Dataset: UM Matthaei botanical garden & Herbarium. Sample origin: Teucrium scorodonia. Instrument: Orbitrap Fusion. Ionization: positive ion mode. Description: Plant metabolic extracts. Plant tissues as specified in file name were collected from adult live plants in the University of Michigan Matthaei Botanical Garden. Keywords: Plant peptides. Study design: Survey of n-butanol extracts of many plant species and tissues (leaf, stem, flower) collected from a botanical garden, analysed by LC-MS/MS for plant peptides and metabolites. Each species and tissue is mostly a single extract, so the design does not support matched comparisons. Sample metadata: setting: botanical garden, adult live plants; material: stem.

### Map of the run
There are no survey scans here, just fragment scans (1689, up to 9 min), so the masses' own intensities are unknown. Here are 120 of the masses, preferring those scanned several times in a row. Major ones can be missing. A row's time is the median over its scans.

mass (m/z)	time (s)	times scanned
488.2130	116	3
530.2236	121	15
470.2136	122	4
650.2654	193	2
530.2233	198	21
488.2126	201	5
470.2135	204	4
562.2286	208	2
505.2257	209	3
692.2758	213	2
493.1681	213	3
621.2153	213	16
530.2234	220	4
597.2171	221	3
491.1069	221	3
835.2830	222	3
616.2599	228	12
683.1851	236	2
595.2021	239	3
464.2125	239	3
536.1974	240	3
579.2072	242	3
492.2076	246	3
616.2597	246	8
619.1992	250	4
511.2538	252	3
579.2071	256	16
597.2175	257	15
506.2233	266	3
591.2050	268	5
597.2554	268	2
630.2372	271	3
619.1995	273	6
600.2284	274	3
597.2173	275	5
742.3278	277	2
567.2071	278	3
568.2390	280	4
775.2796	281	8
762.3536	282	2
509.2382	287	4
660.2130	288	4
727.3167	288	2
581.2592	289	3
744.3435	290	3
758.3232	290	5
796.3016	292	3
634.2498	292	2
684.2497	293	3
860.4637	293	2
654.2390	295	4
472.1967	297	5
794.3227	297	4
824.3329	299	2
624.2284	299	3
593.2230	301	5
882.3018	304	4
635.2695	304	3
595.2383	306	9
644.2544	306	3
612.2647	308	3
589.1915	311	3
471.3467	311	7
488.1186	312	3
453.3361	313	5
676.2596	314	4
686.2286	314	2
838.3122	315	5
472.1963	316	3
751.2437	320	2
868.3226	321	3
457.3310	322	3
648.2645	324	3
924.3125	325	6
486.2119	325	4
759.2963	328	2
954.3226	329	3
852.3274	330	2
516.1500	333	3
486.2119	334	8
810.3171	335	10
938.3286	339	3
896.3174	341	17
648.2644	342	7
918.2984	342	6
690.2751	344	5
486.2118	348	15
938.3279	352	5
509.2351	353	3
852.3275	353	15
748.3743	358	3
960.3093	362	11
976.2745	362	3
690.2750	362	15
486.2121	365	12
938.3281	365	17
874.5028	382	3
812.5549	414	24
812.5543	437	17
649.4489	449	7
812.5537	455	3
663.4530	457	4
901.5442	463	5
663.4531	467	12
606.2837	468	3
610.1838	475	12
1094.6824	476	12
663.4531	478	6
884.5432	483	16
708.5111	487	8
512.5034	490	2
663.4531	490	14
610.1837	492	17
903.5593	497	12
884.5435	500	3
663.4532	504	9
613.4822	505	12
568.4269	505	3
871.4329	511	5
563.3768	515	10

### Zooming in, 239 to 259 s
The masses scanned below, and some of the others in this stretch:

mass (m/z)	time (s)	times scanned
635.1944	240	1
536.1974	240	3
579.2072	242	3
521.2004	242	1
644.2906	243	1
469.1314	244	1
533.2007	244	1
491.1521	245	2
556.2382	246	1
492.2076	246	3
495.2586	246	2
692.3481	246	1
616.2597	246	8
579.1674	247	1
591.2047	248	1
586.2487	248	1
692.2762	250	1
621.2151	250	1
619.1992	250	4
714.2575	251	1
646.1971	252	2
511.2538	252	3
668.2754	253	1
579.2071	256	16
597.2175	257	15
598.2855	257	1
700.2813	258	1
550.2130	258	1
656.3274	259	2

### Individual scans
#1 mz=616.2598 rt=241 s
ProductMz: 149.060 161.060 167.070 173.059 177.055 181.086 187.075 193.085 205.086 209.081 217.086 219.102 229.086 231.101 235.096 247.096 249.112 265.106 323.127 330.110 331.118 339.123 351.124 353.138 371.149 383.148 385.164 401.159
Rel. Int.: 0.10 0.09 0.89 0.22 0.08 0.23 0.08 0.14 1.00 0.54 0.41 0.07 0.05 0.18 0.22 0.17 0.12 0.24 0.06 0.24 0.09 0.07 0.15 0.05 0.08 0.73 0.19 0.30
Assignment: C28H42NO14+; most likely C28H38O14 as [M+NH4]+. No structure assigned. (p = 0.97). Class: Lignan glycosides.
Peak formulas, by exact mass: 149.060 C9H9O2+; 161.060 C10H9O2+; 167.070 C9H11O3+; 173.059 C11H9O2+; 177.055 C10H9O3+; 181.086 C10H13O3+; 187.075 C12H11O2+; 193.085 C11H13O3+; 205.086 C12H13O3+; 209.081 C11H13O4+; 217.086 C13H13O3+; 219.102 C13H15O3+; 229.086 C14H13O3+; 231.101 C14H15O3+; 235.096 C13H15O4+; 247.096 C14H15O4+; 249.112 C14H17O4+; 265.106 C14H17O5+; 323.127 C20H19O4+; 330.110 C18H18O6+•; 331.118 C18H19O6+

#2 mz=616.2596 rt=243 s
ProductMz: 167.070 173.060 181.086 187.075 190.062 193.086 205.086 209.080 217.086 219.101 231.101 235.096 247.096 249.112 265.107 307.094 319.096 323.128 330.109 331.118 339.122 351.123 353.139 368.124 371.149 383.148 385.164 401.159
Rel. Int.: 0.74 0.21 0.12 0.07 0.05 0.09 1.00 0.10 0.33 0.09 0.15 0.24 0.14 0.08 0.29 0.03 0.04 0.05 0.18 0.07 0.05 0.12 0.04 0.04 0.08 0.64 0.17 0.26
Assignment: C28H42NO14+; most likely C28H38O14 as [M+NH4]+. No structure assigned. (p = 0.99). Class: Lignan glycosides.
Peak formulas, by exact mass: 167.070 C9H11O3+; 173.060 C11H9O2+; 181.086 C10H13O3+; 187.075 C12H11O2+; 193.086 C11H13O3+; 205.086 C12H13O3+; 209.080 C11H13O4+; 217.086 C13H13O3+; 219.101 C13H15O3+; 231.101 C14H15O3+; 235.096 C13H15O4+; 247.096 C14H15O4+; 249.112 C14H17O4+; 265.107 C14H17O5+; 323.128 C20H19O4+; 330.109 C18H18O6+•; 331.118 C18H19O6+

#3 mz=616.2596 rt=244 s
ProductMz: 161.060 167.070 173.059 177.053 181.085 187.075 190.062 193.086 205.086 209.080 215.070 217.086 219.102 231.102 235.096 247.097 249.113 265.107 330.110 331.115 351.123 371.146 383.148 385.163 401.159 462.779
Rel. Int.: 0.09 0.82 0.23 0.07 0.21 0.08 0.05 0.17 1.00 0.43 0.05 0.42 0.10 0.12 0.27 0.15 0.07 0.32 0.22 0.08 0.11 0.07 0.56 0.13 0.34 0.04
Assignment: C28H42NO14+; most likely C28H38O14 as [M+NH4]+. No structure assigned. (p = 0.97). Class: Lignan glycosides.
Peak formulas, by exact mass: 161.060 C10H9O2+; 167.070 C9H11O3+; 181.085 C10H13O3+; 187.075 C12H11O2+; 193.086 C11H13O3+; 205.086 C12H13O3+; 209.080 C11H13O4+; 215.070 C13H11O3+; 217.086 C13H13O3+; 219.102 C13H15O3+; 231.102 C14H15O3+; 235.096 C13H15O4+; 247.097 C14H15O4+; 249.113 C14H17O4+; 265.107 C14H17O5+; 330.110 C18H18O6+•

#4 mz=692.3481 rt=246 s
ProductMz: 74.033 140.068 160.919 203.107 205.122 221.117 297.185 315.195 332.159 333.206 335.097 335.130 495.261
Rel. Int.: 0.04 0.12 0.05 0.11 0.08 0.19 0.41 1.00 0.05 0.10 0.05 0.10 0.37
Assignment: Best ion formula, uncertain: C32H54NO15+. (p = 0.64).
Peak formulas, by exact mass: 203.107 C13H15O2+; 205.122 C13H17O2+; 221.117 C13H17O3+; 297.185 C20H25O2+; 315.195 C20H27O3+; 333.206 C20H29O4+; 335.097 C13H19O10+; 495.261 C26H39O9+

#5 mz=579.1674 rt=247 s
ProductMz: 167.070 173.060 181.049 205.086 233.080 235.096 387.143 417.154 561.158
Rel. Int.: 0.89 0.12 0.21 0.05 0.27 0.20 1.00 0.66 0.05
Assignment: C25H32NaO14+; most likely C25H32O14 as [M+Na]+. No structure assigned. (p = 0.91).
Peak formulas, by exact mass: 167.070 C9H11O3+; 173.060 C11H9O2+; 181.049 C9H9O4+; 205.086 C12H13O3+; 233.080 C13H13O4+; 235.096 C13H15O4+; 561.158 C25H30NaO13+ (H2O lost)

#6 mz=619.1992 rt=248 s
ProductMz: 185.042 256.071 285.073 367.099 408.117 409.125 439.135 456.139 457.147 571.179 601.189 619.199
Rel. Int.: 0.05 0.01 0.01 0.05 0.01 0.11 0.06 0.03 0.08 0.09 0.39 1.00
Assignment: C28H36NaO14+; most likely C28H36O14 as [M+Na]+. No structure assigned. (p = 0.98).
Candidates for C28H36O14 [M+Na]+, with the chance of each: 0.16 COc1cc(C(=O)C2COC(c3cc(OC)c(OC4OC(CO)C(O)C(O)C4O)c(OC)c3)C2CO)cc(OC)c1O; 0.03 COc1cc(C2OCC(C(=O)c3c(OC)cc(OC4OC(CO)C(O)C(O)C4O)cc3OC)C2CO)cc(OC)c1O; 0.81 other
Peak formulas, by exact mass: 185.042 C6H10NaO5+; 367.099 C15H20NaO9+; 409.125 C21H22NaO7+; 439.135 C22H24NaO8+; 457.147 C22H26NaO9+; 571.179 C27H32NaO12+ (CH4O2 lost); 601.189 C28H34NaO13+ (H2O lost); 619.199 C28H36NaO14+ (precursor)

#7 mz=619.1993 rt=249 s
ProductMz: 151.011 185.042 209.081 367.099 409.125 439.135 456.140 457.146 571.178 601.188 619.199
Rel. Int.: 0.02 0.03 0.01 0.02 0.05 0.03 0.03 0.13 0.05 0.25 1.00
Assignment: C28H36NaO14+; most likely C28H36O14 as [M+Na]+. No structure assigned. (p = 1.00).
Candidates for C28H36O14 [M+Na]+, with the chance of each: 0.17 COc1cc(C(=O)C2COC(c3cc(OC)c(OC4OC(CO)C(O)C(O)C4O)c(OC)c3)C2CO)cc(OC)c1O; 0.03 COc1cc(C2OCC(C(=O)c3c(OC)cc(OC4OC(CO)C(O)C(O)C4O)cc3OC)C2CO)cc(OC)c1O; 0.80 other
Peak formulas, by exact mass: 185.042 C6H10NaO5+; 209.081 C11H13O4+; 367.099 C15H20NaO9+; 409.125 C21H22NaO7+; 439.135 C22H24NaO8+; 456.140 C22H25NaO9+•; 457.146 C22H26NaO9+; 571.178 C27H32NaO12+ (CH4O2 lost); 601.188 C28H34NaO13+ (H2O lost); 619.199 C28H36NaO14+ (precursor)

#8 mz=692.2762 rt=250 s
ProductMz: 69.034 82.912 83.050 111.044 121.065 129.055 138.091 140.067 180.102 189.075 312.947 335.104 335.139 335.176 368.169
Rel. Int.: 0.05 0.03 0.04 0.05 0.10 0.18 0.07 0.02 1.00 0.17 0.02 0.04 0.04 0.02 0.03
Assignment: The ion is C30H46NO17+. (p = 0.99). Class: Organooxygen compounds.
Peak formulas, by exact mass: 69.034 C4H5O+; 111.044 C6H7O2+; 121.065 C8H9O+; 129.055 C6H9O3+; 138.091 C8H12NO+; 180.102 C10H14NO2+; 189.075 C8H13O5+

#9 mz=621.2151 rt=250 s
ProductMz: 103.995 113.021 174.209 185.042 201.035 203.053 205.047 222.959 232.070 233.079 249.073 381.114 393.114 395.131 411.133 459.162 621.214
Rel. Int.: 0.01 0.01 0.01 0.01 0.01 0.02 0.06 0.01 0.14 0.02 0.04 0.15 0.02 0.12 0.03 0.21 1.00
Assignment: Elutes with scan 1, and the two masses fit one molecule, C28H38O14, as [M+NH4]+ there and [M+Na]+ here. That would make the ion C28H38NaO14+.
Candidates for C28H38O14 [M+Na]+, with the chance of each: 0.44 COc1cc(C=CCO)cc(OC)c1OC(CO)C(O)c1cc(OC)c(OC2OC(CO)C(O)C(O)C2O)c(OC)c1; 0.04 COc1cc(C(O)C(COC2OC(CO)C(O)C(O)C2O)Oc2c(OC)cc(CC=CO)cc2OC)cc(OC)c1O; 0.04 COc1cc(OC(CO)C(O)c2cc(OC)c(OC3OC(CO)C(O)C(O)C3O)c(OC)c2)c(OC)cc1C=CCO; 0.48 other
Peak formulas, by exact mass: 185.042 C6H10NaO5+; 203.053 C6H12NaO6+; 205.047 C9H10NaO4+; 232.070 C11H13NaO4+•; 233.079 C11H14NaO4+; 249.073 C11H14NaO5+; 381.114 C16H22NaO9+; 395.131 C17H24NaO9+; 459.162 C22H28NaO9+; 621.214 C28H38NaO14+ (precursor)

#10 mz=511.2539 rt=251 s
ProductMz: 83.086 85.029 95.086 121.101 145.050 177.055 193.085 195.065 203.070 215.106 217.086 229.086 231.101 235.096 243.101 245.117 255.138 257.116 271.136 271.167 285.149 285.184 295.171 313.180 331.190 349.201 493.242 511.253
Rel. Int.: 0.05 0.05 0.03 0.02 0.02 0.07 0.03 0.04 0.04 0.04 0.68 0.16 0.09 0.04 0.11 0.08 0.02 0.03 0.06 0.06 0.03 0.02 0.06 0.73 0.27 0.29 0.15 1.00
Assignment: C26H39O10+; most likely C26H38O10 as [M+H]+. No structure assigned. (p = 0.96). Class: Prenol lipids.
Peak formulas, by exact mass: 83.086 C6H11+; 85.029 C4H5O2+; 177.055 C10H9O3+; 195.065 C10H11O4+; 203.070 C12H11O3+; 215.106 C14H15O2+; 217.086 C13H13O3+; 229.086 C14H13O3+; 231.101 C14H15O3+; 235.096 C13H15O4+; 243.101 C15H15O3+; 245.117 C15H17O3+; 313.180 C20H25O3+; 331.190 C20H27O4+; 349.201 C20H29O5+; 493.242 C26H37O9+ (H2O lost); 511.253 C26H39O10+ (precursor)

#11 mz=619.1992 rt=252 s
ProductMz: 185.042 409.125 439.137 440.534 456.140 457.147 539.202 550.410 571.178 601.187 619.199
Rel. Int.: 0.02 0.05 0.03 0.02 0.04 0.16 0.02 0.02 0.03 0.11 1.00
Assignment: C28H36NaO14+; most likely C28H36O14 as [M+Na]+. No structure assigned. (p = 0.99).
Candidates for C28H36O14 [M+Na]+, with the chance of each: 0.17 COc1cc(C(=O)C2COC(c3cc(OC)c(OC4OC(CO)C(O)C(O)C4O)c(OC)c3)C2CO)cc(OC)c1O; 0.03 COc1cc(C2OCC(C(=O)c3c(OC)cc(OC4OC(CO)C(O)C(O)C4O)cc3OC)C2CO)cc(OC)c1O; 0.80 other
Peak formulas, by exact mass: 185.042 C6H10NaO5+; 409.125 C21H22NaO7+; 439.137 C22H24NaO8+; 456.140 C22H25NaO9+•; 457.147 C22H26NaO9+; 571.178 C27H32NaO12+ (CH4O2 lost); 601.187 C28H34NaO13+ (H2O lost); 619.199 C28H36NaO14+ (precursor)

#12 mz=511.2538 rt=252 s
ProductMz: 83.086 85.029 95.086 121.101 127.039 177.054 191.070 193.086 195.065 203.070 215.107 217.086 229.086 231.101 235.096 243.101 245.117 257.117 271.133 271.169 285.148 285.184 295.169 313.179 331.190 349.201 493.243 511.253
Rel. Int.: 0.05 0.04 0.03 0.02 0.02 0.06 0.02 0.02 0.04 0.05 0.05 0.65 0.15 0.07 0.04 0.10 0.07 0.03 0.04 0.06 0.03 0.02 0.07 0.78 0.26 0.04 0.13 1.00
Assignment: The ion is C26H39O10+. (p = 1.00). Class: Prenol lipids.
Peak formulas, by exact mass: 83.086 C6H11+; 85.029 C4H5O2+; 177.054 C10H9O3+; 195.065 C10H11O4+; 203.070 C12H11O3+; 215.107 C14H15O2+; 217.086 C13H13O3+; 229.086 C14H13O3+; 231.101 C14H15O3+; 235.096 C13H15O4+; 243.101 C15H15O3+; 245.117 C15H17O3+; 271.133 C17H19O3+; 271.169 C18H23O2+; 313.179 C20H25O3+; 331.190 C20H27O4+; 349.201 C20H29O5+; 493.243 C26H37O9+ (H2O lost); 511.253 C26H39O10+ (precursor)

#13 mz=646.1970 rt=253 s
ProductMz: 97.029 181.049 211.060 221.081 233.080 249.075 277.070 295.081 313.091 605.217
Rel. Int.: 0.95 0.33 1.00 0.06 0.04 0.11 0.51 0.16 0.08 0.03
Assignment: [M+NH4]+ of C27H32O17; a weak lead is COc1cc(C(=O)OCC2(O)COC(OC3C(Oc4ccc(O)c(C(=O)O)c4)OC(CO)C(O)C3O)C2O)cc(OC)c1O or something close to it. (p = 0.52). Class: Tannins.
Candidates for C27H32O17 [M+NH4]+, with the chance of each: 0.36 COc1cc(C(=O)OCC2(O)COC(OC3C(Oc4ccc(O)c(C(=O)O)c4)OC(CO)C(O)C3O)C2O)cc(OC)c1O; 0.64 other
Peak formulas, by exact mass: 97.029 C5H5O2+; 181.049 C9H9O4+; 211.060 C10H11O5+; 221.081 C12H13O4+; 249.075 C13H13O5+; 277.070 C14H13O6+; 295.081 C14H15O7+; 313.091 C14H17O8+

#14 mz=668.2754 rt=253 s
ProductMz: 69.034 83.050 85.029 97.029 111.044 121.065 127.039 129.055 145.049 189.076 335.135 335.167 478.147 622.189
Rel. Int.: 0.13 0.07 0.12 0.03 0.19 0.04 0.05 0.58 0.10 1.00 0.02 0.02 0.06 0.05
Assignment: C28H46NO17+; most likely C28H42O17 as [M+NH4]+. No structure assigned. (p = 0.99).
Peak formulas, by exact mass: 69.034 C4H5O+; 83.050 C5H7O+; 85.029 C4H5O2+; 111.044 C6H7O2+; 121.065 C8H9O+; 127.039 C6H7O3+; 129.055 C6H9O3+; 145.049 C6H9O4+; 189.076 C8H13O5+

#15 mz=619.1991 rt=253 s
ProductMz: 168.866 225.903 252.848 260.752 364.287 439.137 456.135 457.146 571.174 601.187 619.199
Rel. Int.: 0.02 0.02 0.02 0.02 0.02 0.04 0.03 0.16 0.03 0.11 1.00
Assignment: The ion is C28H36NaO14+. This scan alone may not settle the call. (p = 0.96).
Candidates for C28H36O14 [M+Na]+, with the chance of each: 0.24 COc1cc(C(=O)C2COC(c3cc(OC)c(OC4OC(CO)C(O)C(O)C4O)c(OC)c3)C2CO)cc(OC)c1O; 0.76 other
Peak formulas, by exact mass: 439.137 C22H24NaO8+; 457.146 C22H26NaO9+; 601.187 C28H34NaO13+ (H2O lost); 619.199 C28H36NaO14+ (precursor)

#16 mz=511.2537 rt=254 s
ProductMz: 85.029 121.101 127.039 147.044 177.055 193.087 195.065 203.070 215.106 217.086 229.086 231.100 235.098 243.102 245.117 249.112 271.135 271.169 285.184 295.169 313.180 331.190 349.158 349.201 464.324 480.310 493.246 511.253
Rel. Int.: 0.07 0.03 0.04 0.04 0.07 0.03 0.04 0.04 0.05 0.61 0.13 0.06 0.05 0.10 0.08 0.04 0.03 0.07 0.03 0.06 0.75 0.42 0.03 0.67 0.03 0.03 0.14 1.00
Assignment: C26H39O10+; most likely C26H38O10 as [M+H]+. No structure assigned. (p = 0.95). Class: Prenol lipids.
Peak formulas, by exact mass: 85.029 C4H5O2+; 127.039 C6H7O3+; 147.044 C9H7O2+; 177.055 C10H9O3+; 193.087 C11H13O3+; 195.065 C10H11O4+; 203.070 C12H11O3+; 215.106 C14H15O2+; 217.086 C13H13O3+; 229.086 C14H13O3+; 235.098 C13H15O4+; 243.102 C15H15O3+; 245.117 C15H17O3+; 249.112 C14H17O4+; 271.169 C18H23O2+; 313.180 C20H25O3+; 331.190 C20H27O4+; 349.201 C20H29O5+; 511.253 C26H39O10+ (precursor)

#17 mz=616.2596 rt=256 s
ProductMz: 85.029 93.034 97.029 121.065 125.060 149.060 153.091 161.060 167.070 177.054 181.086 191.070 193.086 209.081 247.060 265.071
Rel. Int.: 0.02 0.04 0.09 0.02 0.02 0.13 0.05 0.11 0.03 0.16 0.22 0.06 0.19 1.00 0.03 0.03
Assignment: [M+NH4]+ of C28H38O14; a weak lead is COc1cc(C=CCO)cc(OC)c1OC(CO)C(O)c1cc(OC)c(OC2OC(CO)C(O)C(O)C2O)c(OC)c1 or something close to it. (p = 0.52). Class: Lignan glycosides.
Candidates for C28H38O14 [M+NH4]+, with the chance of each: 0.11 COc1cc(C=CCO)cc(OC)c1OC(CO)C(O)c1cc(OC)c(OC2OC(CO)C(O)C(O)C2O)c(OC)c1; 0.09 COc1cc(C(O)C(COC2OC(CO)C(O)C(O)C2O)Oc2c(OC)cc(C=CCO)cc2OC)cc(OC)c1O; 0.04 COc1cc(C(O)C(CO)Oc2c(OC)cc(C=CCOC3OC(CO)C(O)C(O)C3O)cc2OC)cc(OC)c1O; 0.03 COc1cc(C(O)C(COC2C(O)OC(CO)C(O)C2O)Oc2c(OC)cc(C=CCO)cc2OC)cc(OC)c1O; 0.73 other
Peak formulas, by exact mass: 97.029 C5H5O2+; 149.060 C9H9O2+; 153.091 C9H13O2+; 161.060 C10H9O2+; 177.054 C10H9O3+; 181.086 C10H13O3+; 191.070 C11H11O3+; 193.086 C11H13O3+; 209.081 C11H13O4+

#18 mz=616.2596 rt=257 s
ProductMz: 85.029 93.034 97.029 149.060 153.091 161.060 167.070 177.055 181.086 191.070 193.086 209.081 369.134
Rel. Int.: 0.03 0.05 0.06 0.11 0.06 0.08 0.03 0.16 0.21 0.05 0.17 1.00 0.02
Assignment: [M+NH4]+ of C28H38O14; a weak lead is COc1cc(C=CCO)cc(OC)c1OC(CO)C(O)c1cc(OC)c(OC2OC(CO)C(O)C(O)C2O)c(OC)c1 or something close to it. (p = 0.52). Class: Lignan glycosides.
Candidates for C28H38O14 [M+NH4]+, with the chance of each: 0.11 COc1cc(C=CCO)cc(OC)c1OC(CO)C(O)c1cc(OC)c(OC2OC(CO)C(O)C(O)C2O)c(OC)c1; 0.09 COc1cc(C(O)C(COC2OC(CO)C(O)C(O)C2O)Oc2c(OC)cc(C=CCO)cc2OC)cc(OC)c1O; 0.04 COc1cc(C(O)C(CO)Oc2c(OC)cc(C=CCOC3OC(CO)C(O)C(O)C3O)cc2OC)cc(OC)c1O; 0.03 COc1cc(C(O)C(COC2C(O)OC(CO)C(O)C2O)Oc2c(OC)cc(C=CCO)cc2OC)cc(OC)c1O; 0.73 other
Peak formulas, by exact mass: 93.034 C6H5O+; 97.029 C5H5O2+; 149.060 C9H9O2+; 153.091 C9H13O2+; 161.060 C10H9O2+; 177.055 C10H9O3+; 181.086 C10H13O3+; 191.070 C11H11O3+; 193.086 C11H13O3+; 209.081 C11H13O4+

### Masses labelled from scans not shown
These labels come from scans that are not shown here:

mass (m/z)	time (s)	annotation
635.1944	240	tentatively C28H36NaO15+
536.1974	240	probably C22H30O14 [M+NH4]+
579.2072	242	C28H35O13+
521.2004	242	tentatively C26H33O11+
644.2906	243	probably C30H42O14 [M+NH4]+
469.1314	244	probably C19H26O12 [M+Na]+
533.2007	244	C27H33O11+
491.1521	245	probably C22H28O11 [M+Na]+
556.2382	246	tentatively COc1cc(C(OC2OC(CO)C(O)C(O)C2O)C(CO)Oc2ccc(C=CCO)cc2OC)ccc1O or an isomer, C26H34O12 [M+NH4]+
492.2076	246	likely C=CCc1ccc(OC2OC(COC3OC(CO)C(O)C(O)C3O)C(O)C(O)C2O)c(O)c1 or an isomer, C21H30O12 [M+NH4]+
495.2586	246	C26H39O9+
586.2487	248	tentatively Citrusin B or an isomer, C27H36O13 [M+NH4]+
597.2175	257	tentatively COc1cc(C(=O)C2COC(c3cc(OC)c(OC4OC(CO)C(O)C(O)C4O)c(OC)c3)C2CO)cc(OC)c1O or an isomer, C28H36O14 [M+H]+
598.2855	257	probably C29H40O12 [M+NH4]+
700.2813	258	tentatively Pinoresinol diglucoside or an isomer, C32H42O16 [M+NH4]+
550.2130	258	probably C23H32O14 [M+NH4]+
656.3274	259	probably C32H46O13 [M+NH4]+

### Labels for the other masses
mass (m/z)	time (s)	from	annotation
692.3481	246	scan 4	tentatively C32H54NO15+
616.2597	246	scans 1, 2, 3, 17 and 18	tentatively COc1cc(C=CCO)cc(OC)c1OC(CO)C(O)c1cc(OC)c(OC2OC(CO)C(O)C(O)C2O)c(OC)c1 or an isomer, C28H38O14 [M+NH4]+
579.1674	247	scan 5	probably C25H32O14 [M+Na]+
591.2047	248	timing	probably [M+Na]+ of the molecule that gives 586.2487 (tentatively Citrusin B or an isomer)
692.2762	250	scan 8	C30H46NO17+
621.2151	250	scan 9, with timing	probably [M+Na]+ of the molecule that gives 616.2597 (C28H38O14)
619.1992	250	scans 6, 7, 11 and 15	probably C28H36O14 [M+Na]+
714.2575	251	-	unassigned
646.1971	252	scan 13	tentatively COc1cc(C(=O)OCC2(O)COC(OC3C(Oc4ccc(O)c(C(=O)O)c4)OC(CO)C(O)C3O)C2O)cc(OC)c1O or an isomer, C27H32O17 [M+NH4]+
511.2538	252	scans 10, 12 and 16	probably C26H38O10 [M+H]+
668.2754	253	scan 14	probably C28H42O17 [M+NH4]+
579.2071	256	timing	probably [M+H-H2O]+ of the molecule that gives 597.2175 (C28H36O14)

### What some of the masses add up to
- At 246 s, 2 masses probably come from one molecule, tentatively COc1cc(C=CCO)cc(OC)c1OC(CO)C(O)c1cc(OC)c(OC2OC(CO)C(O)C(O)C2O)c(OC)c1 or an isomer (C28H38O14): 616.2597 [M+NH4]+ and 621.2151 [M+Na]+.
- At 248 s, 2 masses probably come from one molecule, tentatively Citrusin B or an isomer (C27H36O13): 586.2487 [M+NH4]+ and 591.2047 [M+Na]+.
- At 257 s, 2 masses probably come from one molecule, tentatively COc1cc(C(=O)C2COC(c3cc(OC)c(OC4OC(CO)C(O)C(O)C4O)c(OC)c3)C2CO)cc(OC)c1O or an isomer (C28H36O14): 597.2175 [M+H]+ and 579.2071 [M+H-H2O]+.